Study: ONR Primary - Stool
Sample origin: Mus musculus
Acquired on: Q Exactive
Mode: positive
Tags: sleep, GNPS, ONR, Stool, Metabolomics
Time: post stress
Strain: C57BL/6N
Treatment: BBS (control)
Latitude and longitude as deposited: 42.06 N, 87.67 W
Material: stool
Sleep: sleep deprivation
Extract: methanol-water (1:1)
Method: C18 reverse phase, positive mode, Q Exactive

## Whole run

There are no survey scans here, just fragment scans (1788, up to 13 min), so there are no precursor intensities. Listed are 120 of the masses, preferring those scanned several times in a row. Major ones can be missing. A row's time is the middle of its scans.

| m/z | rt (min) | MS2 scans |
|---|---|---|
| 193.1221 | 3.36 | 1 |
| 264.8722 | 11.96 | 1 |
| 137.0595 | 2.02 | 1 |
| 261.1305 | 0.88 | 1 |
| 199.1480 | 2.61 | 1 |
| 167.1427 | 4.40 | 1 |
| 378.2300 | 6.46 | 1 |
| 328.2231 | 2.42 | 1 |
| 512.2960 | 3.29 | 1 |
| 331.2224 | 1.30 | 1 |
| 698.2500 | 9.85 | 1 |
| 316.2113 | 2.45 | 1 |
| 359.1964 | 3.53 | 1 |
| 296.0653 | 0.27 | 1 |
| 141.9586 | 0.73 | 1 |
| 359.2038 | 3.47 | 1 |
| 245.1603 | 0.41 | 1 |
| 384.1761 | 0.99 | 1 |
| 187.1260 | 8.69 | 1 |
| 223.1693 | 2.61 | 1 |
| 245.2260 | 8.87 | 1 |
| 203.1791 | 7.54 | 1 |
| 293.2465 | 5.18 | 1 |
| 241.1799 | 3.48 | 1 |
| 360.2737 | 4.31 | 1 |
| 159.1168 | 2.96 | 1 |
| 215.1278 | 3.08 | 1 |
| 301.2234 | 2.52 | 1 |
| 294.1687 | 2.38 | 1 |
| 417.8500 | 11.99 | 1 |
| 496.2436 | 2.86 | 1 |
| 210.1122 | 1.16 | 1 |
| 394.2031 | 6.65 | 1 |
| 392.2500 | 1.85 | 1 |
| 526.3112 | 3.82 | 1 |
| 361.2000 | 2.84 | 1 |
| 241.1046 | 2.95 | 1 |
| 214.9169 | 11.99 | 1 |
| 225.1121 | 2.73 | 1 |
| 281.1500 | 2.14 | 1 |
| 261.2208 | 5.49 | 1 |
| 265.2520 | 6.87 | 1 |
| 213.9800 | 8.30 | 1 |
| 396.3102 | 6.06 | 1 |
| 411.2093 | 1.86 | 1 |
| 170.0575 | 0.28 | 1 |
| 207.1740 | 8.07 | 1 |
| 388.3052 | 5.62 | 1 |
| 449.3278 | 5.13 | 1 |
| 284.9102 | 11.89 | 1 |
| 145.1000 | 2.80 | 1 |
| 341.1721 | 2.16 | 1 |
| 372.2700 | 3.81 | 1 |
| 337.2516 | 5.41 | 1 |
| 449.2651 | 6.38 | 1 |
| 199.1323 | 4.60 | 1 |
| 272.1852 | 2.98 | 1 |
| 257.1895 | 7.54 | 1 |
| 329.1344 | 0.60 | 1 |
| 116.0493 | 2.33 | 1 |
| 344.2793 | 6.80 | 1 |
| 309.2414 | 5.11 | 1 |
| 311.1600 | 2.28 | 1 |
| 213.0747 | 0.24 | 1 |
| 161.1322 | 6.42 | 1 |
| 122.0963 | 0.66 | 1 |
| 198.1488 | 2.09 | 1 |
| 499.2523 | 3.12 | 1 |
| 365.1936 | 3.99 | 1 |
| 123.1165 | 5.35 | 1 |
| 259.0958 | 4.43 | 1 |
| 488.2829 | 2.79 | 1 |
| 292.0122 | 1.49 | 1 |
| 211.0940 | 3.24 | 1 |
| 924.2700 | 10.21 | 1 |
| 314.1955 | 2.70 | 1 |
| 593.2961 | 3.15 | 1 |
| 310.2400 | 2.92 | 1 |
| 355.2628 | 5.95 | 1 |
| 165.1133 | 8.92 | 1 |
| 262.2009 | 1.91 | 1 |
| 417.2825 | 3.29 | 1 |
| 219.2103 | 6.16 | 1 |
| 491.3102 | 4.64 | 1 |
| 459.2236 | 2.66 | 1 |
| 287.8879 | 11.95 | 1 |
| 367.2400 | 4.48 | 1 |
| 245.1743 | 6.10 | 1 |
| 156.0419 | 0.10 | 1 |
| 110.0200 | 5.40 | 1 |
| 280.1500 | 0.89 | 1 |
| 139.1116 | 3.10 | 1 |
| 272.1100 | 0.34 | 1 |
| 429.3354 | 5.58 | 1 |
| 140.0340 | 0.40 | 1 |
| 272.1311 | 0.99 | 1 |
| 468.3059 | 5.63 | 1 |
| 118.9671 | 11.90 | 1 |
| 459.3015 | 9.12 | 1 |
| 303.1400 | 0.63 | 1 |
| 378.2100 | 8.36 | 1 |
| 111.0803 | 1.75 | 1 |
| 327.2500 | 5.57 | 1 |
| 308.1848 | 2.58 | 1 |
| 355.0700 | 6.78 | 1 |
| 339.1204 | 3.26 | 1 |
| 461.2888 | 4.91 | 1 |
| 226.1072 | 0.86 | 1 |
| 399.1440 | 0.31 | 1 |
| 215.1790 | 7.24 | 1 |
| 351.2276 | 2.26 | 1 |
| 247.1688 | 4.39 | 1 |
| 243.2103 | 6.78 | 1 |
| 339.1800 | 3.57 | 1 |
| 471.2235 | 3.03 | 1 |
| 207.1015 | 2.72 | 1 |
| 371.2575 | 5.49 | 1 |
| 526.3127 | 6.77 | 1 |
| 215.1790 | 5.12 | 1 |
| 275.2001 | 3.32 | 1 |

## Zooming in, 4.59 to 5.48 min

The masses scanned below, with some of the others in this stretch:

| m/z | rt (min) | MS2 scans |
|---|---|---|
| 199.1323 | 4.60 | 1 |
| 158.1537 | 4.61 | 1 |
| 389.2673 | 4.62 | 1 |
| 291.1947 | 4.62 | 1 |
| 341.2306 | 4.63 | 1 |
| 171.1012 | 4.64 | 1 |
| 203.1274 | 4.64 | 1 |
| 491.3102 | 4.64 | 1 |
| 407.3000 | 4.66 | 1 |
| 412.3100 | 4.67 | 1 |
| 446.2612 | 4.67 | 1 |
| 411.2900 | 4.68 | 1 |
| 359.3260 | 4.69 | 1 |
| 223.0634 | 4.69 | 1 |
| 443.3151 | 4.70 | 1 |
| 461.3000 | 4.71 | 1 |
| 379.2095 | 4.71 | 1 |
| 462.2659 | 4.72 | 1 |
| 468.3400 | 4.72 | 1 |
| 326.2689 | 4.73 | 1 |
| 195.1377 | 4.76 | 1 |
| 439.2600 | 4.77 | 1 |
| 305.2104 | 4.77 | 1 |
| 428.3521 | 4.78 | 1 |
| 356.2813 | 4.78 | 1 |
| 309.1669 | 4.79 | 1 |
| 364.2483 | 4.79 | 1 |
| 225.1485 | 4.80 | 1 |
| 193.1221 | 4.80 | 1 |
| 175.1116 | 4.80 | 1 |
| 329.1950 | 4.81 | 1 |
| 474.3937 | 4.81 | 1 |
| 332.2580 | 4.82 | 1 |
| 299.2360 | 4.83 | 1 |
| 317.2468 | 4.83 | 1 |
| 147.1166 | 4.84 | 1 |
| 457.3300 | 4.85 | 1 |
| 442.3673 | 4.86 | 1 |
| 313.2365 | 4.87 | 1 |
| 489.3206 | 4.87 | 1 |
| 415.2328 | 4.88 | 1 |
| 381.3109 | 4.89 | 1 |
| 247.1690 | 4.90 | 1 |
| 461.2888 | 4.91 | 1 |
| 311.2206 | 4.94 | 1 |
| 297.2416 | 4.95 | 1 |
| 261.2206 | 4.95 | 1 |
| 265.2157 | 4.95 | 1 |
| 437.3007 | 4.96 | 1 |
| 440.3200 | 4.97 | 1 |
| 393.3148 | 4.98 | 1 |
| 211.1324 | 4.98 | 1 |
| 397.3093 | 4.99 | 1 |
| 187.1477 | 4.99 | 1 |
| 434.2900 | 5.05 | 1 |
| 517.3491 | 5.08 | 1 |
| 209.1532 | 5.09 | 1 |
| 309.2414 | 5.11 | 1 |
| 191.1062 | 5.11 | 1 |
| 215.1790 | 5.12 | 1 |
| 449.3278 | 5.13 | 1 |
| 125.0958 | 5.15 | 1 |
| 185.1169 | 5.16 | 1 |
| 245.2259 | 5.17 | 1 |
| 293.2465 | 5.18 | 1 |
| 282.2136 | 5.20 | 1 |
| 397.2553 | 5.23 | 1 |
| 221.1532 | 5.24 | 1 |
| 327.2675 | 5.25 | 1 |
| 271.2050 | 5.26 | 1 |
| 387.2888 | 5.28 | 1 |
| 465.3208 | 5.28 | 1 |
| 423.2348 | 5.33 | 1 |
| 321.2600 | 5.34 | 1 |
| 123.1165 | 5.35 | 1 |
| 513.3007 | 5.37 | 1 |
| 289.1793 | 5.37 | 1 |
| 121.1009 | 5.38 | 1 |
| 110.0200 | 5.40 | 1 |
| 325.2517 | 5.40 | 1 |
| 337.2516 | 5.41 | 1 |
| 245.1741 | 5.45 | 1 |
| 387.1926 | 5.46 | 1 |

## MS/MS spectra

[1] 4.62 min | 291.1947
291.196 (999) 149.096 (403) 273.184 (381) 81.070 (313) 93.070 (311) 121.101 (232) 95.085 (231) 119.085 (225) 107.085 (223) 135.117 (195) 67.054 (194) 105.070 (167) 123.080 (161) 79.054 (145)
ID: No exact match. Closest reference: FA 18:4;O ([M+H]+ 293.2111), shifted by -2.0157 (-H2). 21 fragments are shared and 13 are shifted. Formula C18H26O3, [M+H]+. Most simply two fewer hydrogens (one more ring or double bond), position undetermined. The formula is firmer than the structure.
Annotated peaks:
  291.196 C18H27O3+ precursor
  273.184 C18H25O2+ loss of H2O
  149.096 C10H13O+
  135.117 C10H15+
  123.080 C8H11O+
  121.101 C9H13+
  119.085 C9H11+
  107.085 C8H11+
  105.070 C8H9+
  95.085 C7H11+
  93.070 C7H9+
  81.070 C6H9+
  79.054 C6H7+
  67.054 C5H7+

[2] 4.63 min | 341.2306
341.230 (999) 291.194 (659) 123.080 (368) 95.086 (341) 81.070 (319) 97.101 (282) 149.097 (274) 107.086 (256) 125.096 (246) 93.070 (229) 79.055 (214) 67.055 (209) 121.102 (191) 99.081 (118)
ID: Candidate ion formulas, none certain: C19H33O5+, score 0.50. Fragments with one fitting formula: 125.096 C8H13O+, 123.080 C8H11O+, 107.086 C8H11+, 99.081 C6H11O+, 97.101 C7H13+, 95.086 C7H11+, 93.070 C7H9+, 81.070 C6H9+, 79.055 C6H7+, 67.055 C5H7+.

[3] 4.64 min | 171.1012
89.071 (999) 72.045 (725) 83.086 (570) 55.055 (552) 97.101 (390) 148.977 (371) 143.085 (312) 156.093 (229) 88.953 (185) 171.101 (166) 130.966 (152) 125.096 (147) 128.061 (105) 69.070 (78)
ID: Tentative composition C9H15O3+. May be an in-source fragment.

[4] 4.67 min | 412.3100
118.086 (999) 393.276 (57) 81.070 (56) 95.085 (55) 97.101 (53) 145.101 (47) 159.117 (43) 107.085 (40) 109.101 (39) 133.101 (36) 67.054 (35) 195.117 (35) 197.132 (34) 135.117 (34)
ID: Fragments with one fitting formula: 118.086 C5H12NO2+, 97.101 C7H13+, 95.085 C7H11+, 81.070 C6H9+.

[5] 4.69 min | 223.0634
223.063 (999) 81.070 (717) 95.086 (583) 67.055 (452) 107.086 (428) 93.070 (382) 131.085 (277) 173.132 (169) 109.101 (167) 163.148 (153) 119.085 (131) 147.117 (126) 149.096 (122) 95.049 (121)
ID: Reads as inorganic or metal-containing ion. A better scan would help confirm this. (p = 0.78)

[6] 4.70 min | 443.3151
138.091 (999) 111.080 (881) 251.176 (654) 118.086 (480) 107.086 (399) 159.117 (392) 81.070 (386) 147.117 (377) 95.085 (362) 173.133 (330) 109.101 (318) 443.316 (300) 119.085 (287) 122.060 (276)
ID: Tentative composition C28H43O4+. (p = 0.70).
Annotated peaks:
  443.316 C28H43O4+ precursor
  173.133 C13H17+
  159.117 C12H15+
  147.117 C11H15+
  119.085 C9H11+
  111.080 C7H11O+
  109.101 C8H13+
  107.086 C8H11+
  95.085 C7H11+
  81.070 C6H9+

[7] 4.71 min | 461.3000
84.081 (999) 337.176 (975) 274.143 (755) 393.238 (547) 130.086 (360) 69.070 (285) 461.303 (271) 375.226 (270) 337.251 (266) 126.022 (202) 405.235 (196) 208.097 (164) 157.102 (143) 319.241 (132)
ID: Ion C26H41N2O5+, likely [M+H]+ of C26H40N2O5; structure open. (p = 0.87).
Annotated peaks:
  461.303 C26H41N2O5+ precursor
  393.238 C21H33N2O5+ loss of C5H8
  375.226 C21H31N2O4+ loss of C5H10O
  337.251 C24H33O+
  337.176 C17H25N2O5+
  319.241 C24H31+
  274.143 C16H20NO3+
  208.097 C11H14NO3+
  157.102 C12H13+
  130.086 C6H12NO2+
  84.081 C5H10N+
  69.070 C5H9+

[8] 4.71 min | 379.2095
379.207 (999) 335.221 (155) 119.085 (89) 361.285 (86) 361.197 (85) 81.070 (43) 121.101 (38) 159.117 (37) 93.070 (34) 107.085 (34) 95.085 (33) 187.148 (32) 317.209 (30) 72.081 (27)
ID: Precursor loses CO2 to 335.221. Fragments with one fitting formula: 159.117 C12H15+, 121.101 C9H13+, 119.085 C9H11+, 107.085 C8H11+, 95.085 C7H11+, 93.070 C7H9+, 81.070 C6H9+, 72.081 C4H10N+.

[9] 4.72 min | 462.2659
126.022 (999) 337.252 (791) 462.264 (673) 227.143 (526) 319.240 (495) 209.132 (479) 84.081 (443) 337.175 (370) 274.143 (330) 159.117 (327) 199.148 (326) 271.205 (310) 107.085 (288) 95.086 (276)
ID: Tentative composition C26H40NO4S+. (p = 0.64).
Annotated peaks:
  462.264 C26H40NO4S+ precursor
  337.252 C24H33O+
  274.143 C16H20NO3+
  271.205 C19H27O+
  227.143 C16H19O+
  209.132 C16H17+
  199.148 C15H19+
  159.117 C12H15+
  126.022 C2H8NO3S+
  107.085 C8H11+
  95.086 C7H11+
  84.081 C5H10N+

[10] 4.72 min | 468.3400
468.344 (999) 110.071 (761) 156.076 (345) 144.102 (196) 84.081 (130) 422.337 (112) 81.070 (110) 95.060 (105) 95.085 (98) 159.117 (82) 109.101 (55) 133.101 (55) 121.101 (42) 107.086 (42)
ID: Candidate ion formulas, none certain: C21H42N9O3+, score 0.28. Fragments with one fitting formula: 159.117 C12H15+, 156.076 C6H10N3O2+, 144.102 C7H14NO2+, 133.101 C10H13+, 121.101 C9H13+, 110.071 C5H8N3+, 109.101 C8H13+, 107.086 C8H11+, 95.085 C7H11+, 95.060 C5H7N2+, 84.081 C5H10N+, 81.070 C6H9+. Commonly read as 110.071 (histidine immonium), 84.081 (lysine or pipecolate immonium), though other structures fit.

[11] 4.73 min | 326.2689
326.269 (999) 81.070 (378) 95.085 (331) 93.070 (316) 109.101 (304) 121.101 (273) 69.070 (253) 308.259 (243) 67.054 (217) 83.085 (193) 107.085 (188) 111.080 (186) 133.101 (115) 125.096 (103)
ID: Composition C19H36NO3+; not identified further. (p = 1.00).
Annotated peaks:
  326.269 C19H36NO3+ precursor
  308.259 C19H34NO2+ loss of H2O
  133.101 C10H13+
  125.096 C8H13O+
  121.101 C9H13+
  111.080 C7H11O+
  109.101 C8H13+
  107.085 C8H11+
  95.085 C7H11+
  93.070 C7H9+
  83.085 C6H11+
  81.070 C6H9+
  69.070 C5H9+
  67.054 C5H7+

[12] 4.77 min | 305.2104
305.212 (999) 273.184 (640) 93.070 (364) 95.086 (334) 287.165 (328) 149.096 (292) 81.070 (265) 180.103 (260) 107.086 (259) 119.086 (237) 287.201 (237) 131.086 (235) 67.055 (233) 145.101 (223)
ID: Composition C19H29O3+; not identified further. (p = 0.99).
Annotated peaks:
  305.212 C19H29O3+ precursor
  287.201 C19H27O2+ loss of H2O
  273.184 C18H25O2+ loss of CH4O
  149.096 C10H13O+
  145.101 C11H13+
  131.086 C10H11+
  119.086 C9H11+
  107.086 C8H11+
  95.086 C7H11+
  93.070 C7H9+
  81.070 C6H9+
  67.055 C5H7+

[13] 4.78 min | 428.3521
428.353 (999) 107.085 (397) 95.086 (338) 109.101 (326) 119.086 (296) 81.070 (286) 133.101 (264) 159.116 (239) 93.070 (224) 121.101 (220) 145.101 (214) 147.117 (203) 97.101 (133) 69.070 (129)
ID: Composition C28H46NO2+; not identified further. (p = 0.96).
Annotated peaks:
  428.353 C28H46NO2+ precursor
  159.116 C12H15+
  147.117 C11H15+
  145.101 C11H13+
  133.101 C10H13+
  121.101 C9H13+
  119.086 C9H11+
  109.101 C8H13+
  107.085 C8H11+
  97.101 C7H13+
  95.086 C7H11+
  93.070 C7H9+
  81.070 C6H9+
  69.070 C5H9+

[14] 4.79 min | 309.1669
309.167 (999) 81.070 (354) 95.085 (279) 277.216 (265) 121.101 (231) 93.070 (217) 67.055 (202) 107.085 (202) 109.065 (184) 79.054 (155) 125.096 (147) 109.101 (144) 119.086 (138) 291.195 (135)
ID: Tentative composition C15H26NaO5+. This spectrum alone may not be enough to confirm it. (p = 0.62).
Annotated peaks:
  309.167 C15H26NaO5+ precursor
  125.096 C8H13O+
  121.101 C9H13+
  119.086 C9H11+
  109.101 C8H13+
  109.065 C7H9O+
  107.085 C8H11+
  95.085 C7H11+
  93.070 C7H9+
  81.070 C6H9+
  79.054 C6H7+
  67.055 C5H7+

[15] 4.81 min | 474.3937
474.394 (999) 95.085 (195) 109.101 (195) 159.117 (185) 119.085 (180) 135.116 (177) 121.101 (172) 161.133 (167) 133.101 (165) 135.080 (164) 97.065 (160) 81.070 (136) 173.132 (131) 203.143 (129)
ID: Composition C30H52NO3+; not identified further. (p = 1.00).
Annotated peaks:
  474.394 C30H52NO3+ precursor
  203.143 C14H19O+
  173.132 C13H17+
  161.133 C12H17+
  159.117 C12H15+
  135.116 C10H15+
  135.080 C9H11O+
  133.101 C10H13+
  121.101 C9H13+
  119.085 C9H11+
  109.101 C8H13+
  97.065 C6H9O+
  95.085 C7H11+
  81.070 C6H9+

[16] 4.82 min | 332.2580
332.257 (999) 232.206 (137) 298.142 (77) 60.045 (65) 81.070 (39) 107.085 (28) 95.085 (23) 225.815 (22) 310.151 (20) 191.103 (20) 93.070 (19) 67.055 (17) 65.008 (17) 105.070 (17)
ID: Composition C21H34NO2+; not identified further. (p = 1.00).
Structure candidates for C21H33NO2 [M+H]+, most likely first:
  CC=C(C)C(=O)OC1CC2CC(C)CC34C2CCCN3CCCC14 (in silico) (0.11)
  something else (0.89)
Annotated peaks:
  332.257 C21H34NO2+ precursor
  232.206 C16H26N+
  107.085 C8H11+
  105.070 C8H9+
  95.085 C7H11+
  93.070 C7H9+
  81.070 C6H9+
  67.055 C5H7+
  60.045 C2H6NO+

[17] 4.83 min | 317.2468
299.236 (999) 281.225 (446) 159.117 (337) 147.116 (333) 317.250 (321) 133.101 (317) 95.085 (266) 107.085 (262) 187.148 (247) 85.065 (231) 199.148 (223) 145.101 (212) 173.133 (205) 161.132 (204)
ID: C21H32O2, [M+H]+: pregnenolone or an isomer (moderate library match). CC(=O)C1CCC2C3CC=C4CC(O)CCC4(C)C3CCC12C. Class: Lipids and lipid-like molecules > Steroids and steroid derivatives.
Annotated peaks:
  317.250 C21H33O2+ precursor
  299.236 C21H31O+ loss of H2O
  281.225 C21H29+ loss of 2 H2O
  199.148 C15H19+
  187.148 C14H19+
  173.133 C13H17+
  161.132 C12H17+
  159.117 C12H15+
  147.116 C11H15+
  145.101 C11H13+
  133.101 C10H13+
  107.085 C8H11+
  95.085 C7H11+
  85.065 C5H9O+

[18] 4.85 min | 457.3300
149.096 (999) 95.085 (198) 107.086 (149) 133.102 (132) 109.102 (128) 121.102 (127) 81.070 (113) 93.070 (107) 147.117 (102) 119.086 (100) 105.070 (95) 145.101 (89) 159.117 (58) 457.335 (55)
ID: Composition C29H45O4+; not identified further. (p = 1.00).
Annotated peaks:
  457.335 C29H45O4+ precursor
  159.117 C12H15+
  149.096 C10H13O+
  147.117 C11H15+
  145.101 C11H13+
  133.102 C10H13+
  121.102 C9H13+
  119.086 C9H11+
  109.102 C8H13+
  107.086 C8H11+
  105.070 C8H9+
  95.085 C7H11+
  93.070 C7H9+
  81.070 C6H9+

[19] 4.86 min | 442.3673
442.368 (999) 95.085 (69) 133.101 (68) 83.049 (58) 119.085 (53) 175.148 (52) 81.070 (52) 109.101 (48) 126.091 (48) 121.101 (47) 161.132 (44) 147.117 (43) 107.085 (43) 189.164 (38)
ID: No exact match. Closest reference: 24(S)-hydroxycholesterol, CC(C)C(O)CCC(C)C1CCC2C3CC=C4CC(O)CCC4(C)C3CCC12C ([M+H-H2O]+ 385.3465), shifted by +57.0215 (+C2H3NO). (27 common, 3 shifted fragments) That gives C29H48NO2+. The formula is firmer than the structure.
Annotated peaks:
  442.368 C29H48NO2+ precursor
  189.164 C14H21+
  175.148 C13H19+
  161.132 C12H17+
  147.117 C11H15+
  133.101 C10H13+
  126.091 C7H12NO+
  121.101 C9H13+
  119.085 C9H11+
  109.101 C8H13+
  107.085 C8H11+
  95.085 C7H11+
  81.070 C6H9+

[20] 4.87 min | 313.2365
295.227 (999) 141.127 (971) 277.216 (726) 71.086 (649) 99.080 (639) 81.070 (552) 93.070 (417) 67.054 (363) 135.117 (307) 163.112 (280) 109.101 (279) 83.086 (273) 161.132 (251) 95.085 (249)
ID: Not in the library, but it fragments like FA 18:2;O offset by +15.9949 = +O. (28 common, 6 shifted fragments) So [M+H]+ of C18H32O4. The link is tentative.
Annotated peaks:
  295.227 C18H31O3+ loss of H2O
  277.216 C18H29O2+ loss of 2 H2O
  163.112 C11H15O+
  161.132 C12H17+
  135.117 C10H15+
  109.101 C8H13+
  99.080 C6H11O+
  95.085 C7H11+
  93.070 C7H9+
  83.086 C6H11+
  81.070 C6H9+
  71.086 C5H11+
  67.054 C5H7+

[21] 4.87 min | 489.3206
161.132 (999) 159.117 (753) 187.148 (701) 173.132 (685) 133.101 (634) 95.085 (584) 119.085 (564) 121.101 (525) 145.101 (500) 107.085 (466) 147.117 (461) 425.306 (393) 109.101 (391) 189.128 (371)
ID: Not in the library, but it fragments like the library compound (CC1CCC2(C(=O)O)CCC3(C)C(=CCC4C5(C)C(O)C(O)C(O)C(C)(C)C5CCC43C)C2C1(C)O) offset by -16.0313 = -CH4. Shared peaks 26, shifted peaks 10. Ion C29H45O6+, neutral C29H44O6. The scaffold is a hypothesis.
Annotated peaks:
  425.306 C28H41O3+ loss of CH2O2 + H2O
  189.128 C13H17O+
  187.148 C14H19+
  173.132 C13H17+
  161.132 C12H17+
  159.117 C12H15+
  147.117 C11H15+
  145.101 C11H13+
  133.101 C10H13+
  121.101 C9H13+
  119.085 C9H11+
  107.085 C8H11+
  95.085 C7H11+

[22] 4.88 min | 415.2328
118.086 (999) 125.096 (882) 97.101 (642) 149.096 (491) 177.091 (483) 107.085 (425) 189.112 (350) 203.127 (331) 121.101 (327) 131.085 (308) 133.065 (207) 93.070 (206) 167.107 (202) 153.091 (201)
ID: Tentative composition C21H35O8+. A better scan would help confirm this. (p = 0.72).
Annotated peaks:
  203.127 C10H19O4+
  189.112 C9H17O4+
  177.091 C11H13O2+
  167.107 C10H15O2+
  153.091 C9H13O2+
  149.096 C10H13O+
  133.065 C9H9O+
  131.085 C10H11+
  125.096 C8H13O+
  121.101 C9H13+
  107.085 C8H11+
  97.101 C7H13+
  93.070 C7H9+

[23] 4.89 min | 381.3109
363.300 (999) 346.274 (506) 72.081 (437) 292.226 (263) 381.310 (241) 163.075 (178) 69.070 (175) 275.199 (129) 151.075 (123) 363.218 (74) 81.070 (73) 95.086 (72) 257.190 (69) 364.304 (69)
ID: Ion C22H41N2O3+, likely [M+H]+ of C22H40N2O3; structure open. (p = 0.93).
Annotated peaks:
  381.310 C22H41N2O3+ precursor
  363.300 C22H39N2O2+ loss of H2O
  346.274 C22H36NO2+ loss of H2O + NH3
  292.226 C18H30NO2+ loss of C4H11NO
  163.075 C10H11O2+
  151.075 C9H11O2+
  95.086 C7H11+
  81.070 C6H9+
  72.081 C4H10N+
  69.070 C5H9+

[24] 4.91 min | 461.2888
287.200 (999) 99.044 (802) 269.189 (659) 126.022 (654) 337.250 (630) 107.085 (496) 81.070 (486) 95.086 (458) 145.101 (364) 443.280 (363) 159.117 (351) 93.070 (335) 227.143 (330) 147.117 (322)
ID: Composition C27H41O6+; not identified further. (p = 0.99). Class: Steroids and steroid derivatives.
Annotated peaks:
  443.280 C27H39O5+ loss of H2O
  287.200 C19H27O2+
  269.189 C19H25O+
  227.143 C16H19O+
  159.117 C12H15+
  147.117 C11H15+
  145.101 C11H13+
  107.085 C8H11+
  99.044 C5H7O2+
  95.086 C7H11+
  93.070 C7H9+
  81.070 C6H9+

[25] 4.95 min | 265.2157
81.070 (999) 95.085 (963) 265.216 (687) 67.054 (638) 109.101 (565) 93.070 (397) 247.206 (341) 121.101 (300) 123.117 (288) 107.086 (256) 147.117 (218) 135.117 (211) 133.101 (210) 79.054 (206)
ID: Composition C17H29O2+; not identified further. (p = 1.00). Class: Fatty Acyls.
Annotated peaks:
  265.216 C17H29O2+ precursor
  247.206 C17H27O+ loss of H2O
  147.117 C11H15+
  135.117 C10H15+
  133.101 C10H13+
  123.117 C9H15+
  121.101 C9H13+
  109.101 C8H13+
  107.086 C8H11+
  95.085 C7H11+
  93.070 C7H9+
  81.070 C6H9+
  79.054 C6H7+
  67.054 C5H7+

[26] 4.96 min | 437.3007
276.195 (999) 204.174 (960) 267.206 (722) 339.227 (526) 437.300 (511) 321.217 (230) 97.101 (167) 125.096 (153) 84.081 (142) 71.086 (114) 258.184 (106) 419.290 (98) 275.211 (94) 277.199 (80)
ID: Tentative composition C24H41N2O5+. (p = 0.64).
Annotated peaks:
  437.300 C24H41N2O5+ precursor
  419.290 C24H39N2O4+ loss of H2O
  339.227 C18H31N2O4+ loss of C6H10O
  321.217 C18H29N2O3+
  276.195 C17H26NO2+
  275.211 C17H27N2O+
  267.206 C15H27N2O2+
  258.184 C17H24NO+
  204.174 C14H22N+
  125.096 C8H13O+
  97.101 C7H13+
  84.081 C5H10N+
  71.086 C5H11+

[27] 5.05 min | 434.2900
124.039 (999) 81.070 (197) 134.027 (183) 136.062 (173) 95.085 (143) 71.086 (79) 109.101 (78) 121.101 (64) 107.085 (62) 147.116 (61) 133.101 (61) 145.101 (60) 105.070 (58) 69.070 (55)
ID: Tentative composition C25H40NO5+. A better scan would help confirm this. (p = 0.80).
Annotated peaks:
  147.116 C11H15+
  145.101 C11H13+
  133.101 C10H13+
  124.039 C6H6NO2+
  121.101 C9H13+
  109.101 C8H13+
  107.085 C8H11+
  105.070 C8H9+
  95.085 C7H11+
  81.070 C6H9+
  71.086 C5H11+
  69.070 C5H9+

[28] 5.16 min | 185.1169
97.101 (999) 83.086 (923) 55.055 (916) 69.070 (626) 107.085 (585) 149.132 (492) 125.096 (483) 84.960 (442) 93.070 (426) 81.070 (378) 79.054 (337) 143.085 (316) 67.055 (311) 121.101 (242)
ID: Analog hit: Dodecanedioic acid | O=C(O)CCCCCCCCCCC(=O)O | [M+H-H2O]+ | delta -28.0313 | -C2H4. 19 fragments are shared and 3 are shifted. Ion formula C10H17O3+. The formula is firmer than the structure.
Annotated peaks:
  125.096 C8H13O+ loss of C2H4O2
  121.101 C9H13+ loss of CH2O2 + H2O
  107.085 C8H11+ loss of C2H6O3
  97.101 C7H13+ loss of C3H4O3
  93.070 C7H9+ loss of C3H8O3
  83.086 C6H11+
  81.070 C6H9+
  79.054 C6H7+
  69.070 C5H9+
  67.055 C5H7+
  55.055 C4H7+

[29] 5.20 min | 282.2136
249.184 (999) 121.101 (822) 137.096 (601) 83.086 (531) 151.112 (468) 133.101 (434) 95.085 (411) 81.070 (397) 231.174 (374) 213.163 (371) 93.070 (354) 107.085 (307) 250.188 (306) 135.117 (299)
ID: Fragments with one fitting formula: 83.086 C6H11+, 81.070 C6H9+.

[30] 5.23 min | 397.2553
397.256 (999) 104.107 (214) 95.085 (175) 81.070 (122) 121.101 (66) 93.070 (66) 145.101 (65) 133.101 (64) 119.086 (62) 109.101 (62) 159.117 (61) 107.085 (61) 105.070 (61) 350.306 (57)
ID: Tentative composition C20H38NaO6+. This ion alone may not settle the call. (p = 0.73).
Annotated peaks:
  397.256 C20H38NaO6+ precursor
  159.117 C12H15+
  145.101 C11H13+
  133.101 C10H13+
  121.101 C9H13+
  119.086 C9H11+
  109.101 C8H13+
  107.085 C8H11+
  105.070 C8H9+
  95.085 C7H11+
  93.070 C7H9+
  81.070 C6H9+

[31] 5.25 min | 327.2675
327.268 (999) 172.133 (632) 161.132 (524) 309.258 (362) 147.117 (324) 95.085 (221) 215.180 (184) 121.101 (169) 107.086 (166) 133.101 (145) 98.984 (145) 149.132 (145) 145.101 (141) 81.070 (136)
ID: Composition C23H35O+; not identified further. (p = 1.00). Class: Steroids and steroid derivatives.
Structure candidates for C23H34O [M+H]+, most likely first:
  C=C1C=CCC23CCC4C(CCC5CC(O)CCC54C)C2CCC13 (0.07)
  C#CC(C)C1CCC2C3CC=C4CC(O)CCC4(C)C3CCC12C (0.06)
  CC1CC(O)CC2CCC3=C4CCC5CCCCC5C4=CCC3C12 (0.03)
  something else (0.84)
Annotated peaks:
  327.268 C23H35O+ precursor
  309.258 C23H33+ loss of H2O
  215.180 C16H23+
  161.132 C12H17+
  149.132 C11H17+
  147.117 C11H15+
  145.101 C11H13+
  133.101 C10H13+
  121.101 C9H13+
  107.086 C8H11+
  95.085 C7H11+
  81.070 C6H9+

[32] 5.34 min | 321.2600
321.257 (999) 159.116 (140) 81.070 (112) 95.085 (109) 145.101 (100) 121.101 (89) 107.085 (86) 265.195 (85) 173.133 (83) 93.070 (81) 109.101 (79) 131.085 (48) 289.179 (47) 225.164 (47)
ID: Fragments with one fitting formula: 121.101 C9H13+, 109.101 C8H13+, 107.085 C8H11+, 95.085 C7H11+, 93.070 C7H9+, 81.070 C6H9+.

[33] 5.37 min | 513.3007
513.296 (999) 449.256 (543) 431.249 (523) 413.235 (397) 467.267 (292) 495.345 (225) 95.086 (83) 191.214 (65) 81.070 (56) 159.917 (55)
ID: Fragments with one fitting formula: 95.086 C7H11+, 81.070 C6H9+.

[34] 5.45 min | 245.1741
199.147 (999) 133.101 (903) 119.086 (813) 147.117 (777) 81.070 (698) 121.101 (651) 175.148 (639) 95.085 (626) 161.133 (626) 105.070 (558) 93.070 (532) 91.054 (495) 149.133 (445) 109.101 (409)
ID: Ion C13H25O4+, likely [M+H]+ of C13H24O4; structure open. (p = 0.73).
Annotated peaks:
  161.133 C12H17+
  149.133 C11H17+
  147.117 C11H15+
  133.101 C10H13+
  121.101 C9H13+
  119.086 C9H11+
  109.101 C8H13+
  105.070 C8H9+
  95.085 C7H11+
  93.070 C7H9+
  91.054 C7H7+
  81.070 C6H9+

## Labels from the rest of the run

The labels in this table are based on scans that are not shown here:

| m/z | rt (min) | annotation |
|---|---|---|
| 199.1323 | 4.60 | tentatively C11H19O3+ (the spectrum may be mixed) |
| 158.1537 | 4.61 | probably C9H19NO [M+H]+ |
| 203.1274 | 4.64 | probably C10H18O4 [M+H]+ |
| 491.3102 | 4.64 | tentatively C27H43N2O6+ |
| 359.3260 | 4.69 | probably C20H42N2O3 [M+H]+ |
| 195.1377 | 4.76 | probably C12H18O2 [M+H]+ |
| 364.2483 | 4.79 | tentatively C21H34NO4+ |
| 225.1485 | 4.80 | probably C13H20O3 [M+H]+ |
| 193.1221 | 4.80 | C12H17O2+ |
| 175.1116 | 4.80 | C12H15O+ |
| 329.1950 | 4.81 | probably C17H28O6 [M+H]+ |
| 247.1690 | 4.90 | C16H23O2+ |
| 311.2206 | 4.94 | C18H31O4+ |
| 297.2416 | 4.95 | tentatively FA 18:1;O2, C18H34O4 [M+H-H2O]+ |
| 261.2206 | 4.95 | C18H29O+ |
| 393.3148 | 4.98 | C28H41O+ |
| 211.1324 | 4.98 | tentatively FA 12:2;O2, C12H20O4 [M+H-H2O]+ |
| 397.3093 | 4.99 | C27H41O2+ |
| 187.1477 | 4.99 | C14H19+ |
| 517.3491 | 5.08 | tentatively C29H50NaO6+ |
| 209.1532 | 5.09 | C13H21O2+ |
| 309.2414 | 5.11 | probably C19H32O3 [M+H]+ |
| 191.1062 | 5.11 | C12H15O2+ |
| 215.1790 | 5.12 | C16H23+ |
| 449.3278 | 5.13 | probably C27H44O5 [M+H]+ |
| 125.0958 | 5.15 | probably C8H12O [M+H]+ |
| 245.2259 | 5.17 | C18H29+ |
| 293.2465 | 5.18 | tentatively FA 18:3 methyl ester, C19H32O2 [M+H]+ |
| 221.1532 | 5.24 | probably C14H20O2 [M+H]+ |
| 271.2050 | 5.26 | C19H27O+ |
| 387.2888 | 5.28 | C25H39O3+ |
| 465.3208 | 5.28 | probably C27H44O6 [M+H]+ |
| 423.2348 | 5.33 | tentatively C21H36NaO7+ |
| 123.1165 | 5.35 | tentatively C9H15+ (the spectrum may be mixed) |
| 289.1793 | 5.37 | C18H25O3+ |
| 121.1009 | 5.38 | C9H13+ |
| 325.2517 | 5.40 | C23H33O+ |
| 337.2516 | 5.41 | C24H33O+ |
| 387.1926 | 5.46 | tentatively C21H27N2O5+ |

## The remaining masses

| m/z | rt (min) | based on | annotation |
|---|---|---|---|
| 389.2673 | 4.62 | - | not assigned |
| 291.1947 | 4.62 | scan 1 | probably C18H26O3 [M+H]+ |
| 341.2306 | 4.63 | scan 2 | not assigned |
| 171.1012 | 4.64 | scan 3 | tentatively C9H15O3+ |
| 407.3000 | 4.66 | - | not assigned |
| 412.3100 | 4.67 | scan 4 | not assigned |
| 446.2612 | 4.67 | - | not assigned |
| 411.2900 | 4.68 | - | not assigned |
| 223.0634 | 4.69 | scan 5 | probably an inorganic or metal-containing ion |
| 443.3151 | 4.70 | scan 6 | tentatively C28H43O4+ |
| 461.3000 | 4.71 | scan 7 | probably C26H40N2O5 [M+H]+ |
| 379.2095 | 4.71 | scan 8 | not assigned |
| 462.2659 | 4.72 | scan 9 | tentatively C26H40NO4S+ |
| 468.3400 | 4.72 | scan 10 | not assigned |
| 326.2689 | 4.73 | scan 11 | C19H36NO3+ |
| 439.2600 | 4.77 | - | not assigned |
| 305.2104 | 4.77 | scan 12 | C19H29O3+ |
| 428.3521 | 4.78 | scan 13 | C28H46NO2+ |
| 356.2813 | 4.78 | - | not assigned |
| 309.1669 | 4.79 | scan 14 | tentatively C15H26NaO5+ |
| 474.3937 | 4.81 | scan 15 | C30H52NO3+ |
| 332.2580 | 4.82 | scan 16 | C21H34NO2+ |
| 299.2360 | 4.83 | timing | probably [M+H-H2O]+ of the molecule that gives 317.2468 (tentatively pregnenolone or an isomer) |
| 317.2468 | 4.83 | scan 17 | tentatively pregnenolone or an isomer, C21H32O2 [M+H]+ |
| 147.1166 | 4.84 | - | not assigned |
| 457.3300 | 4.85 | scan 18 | C29H45O4+ |
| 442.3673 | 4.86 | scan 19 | C29H48NO2+ |
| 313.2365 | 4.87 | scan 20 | probably C18H32O4 [M+H]+ |
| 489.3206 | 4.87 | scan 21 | C29H45O6+ |
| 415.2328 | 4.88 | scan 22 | tentatively C21H35O8+ |
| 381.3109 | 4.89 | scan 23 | probably C22H40N2O3 [M+H]+ |
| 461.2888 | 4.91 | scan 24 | C27H41O6+ |
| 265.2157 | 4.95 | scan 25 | C17H29O2+ |
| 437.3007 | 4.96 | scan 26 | tentatively C24H41N2O5+ |
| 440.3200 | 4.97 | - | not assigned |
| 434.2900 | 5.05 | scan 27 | tentatively C25H40NO5+ |
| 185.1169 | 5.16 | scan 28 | C10H17O3+ |
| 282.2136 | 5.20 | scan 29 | not assigned |
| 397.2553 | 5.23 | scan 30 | tentatively C20H38NaO6+ |
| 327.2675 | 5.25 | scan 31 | C23H35O+ |
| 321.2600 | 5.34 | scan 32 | not assigned |
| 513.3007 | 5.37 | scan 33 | not assigned |
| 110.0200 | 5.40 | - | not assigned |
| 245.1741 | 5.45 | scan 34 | probably C13H24O4 [M+H]+ |

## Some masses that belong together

- At 4.83 min, 2 masses probably come from one molecule, tentatively pregnenolone or an isomer (C21H32O2): 317.2468 [M+H]+ and 299.2360 [M+H-H2O]+.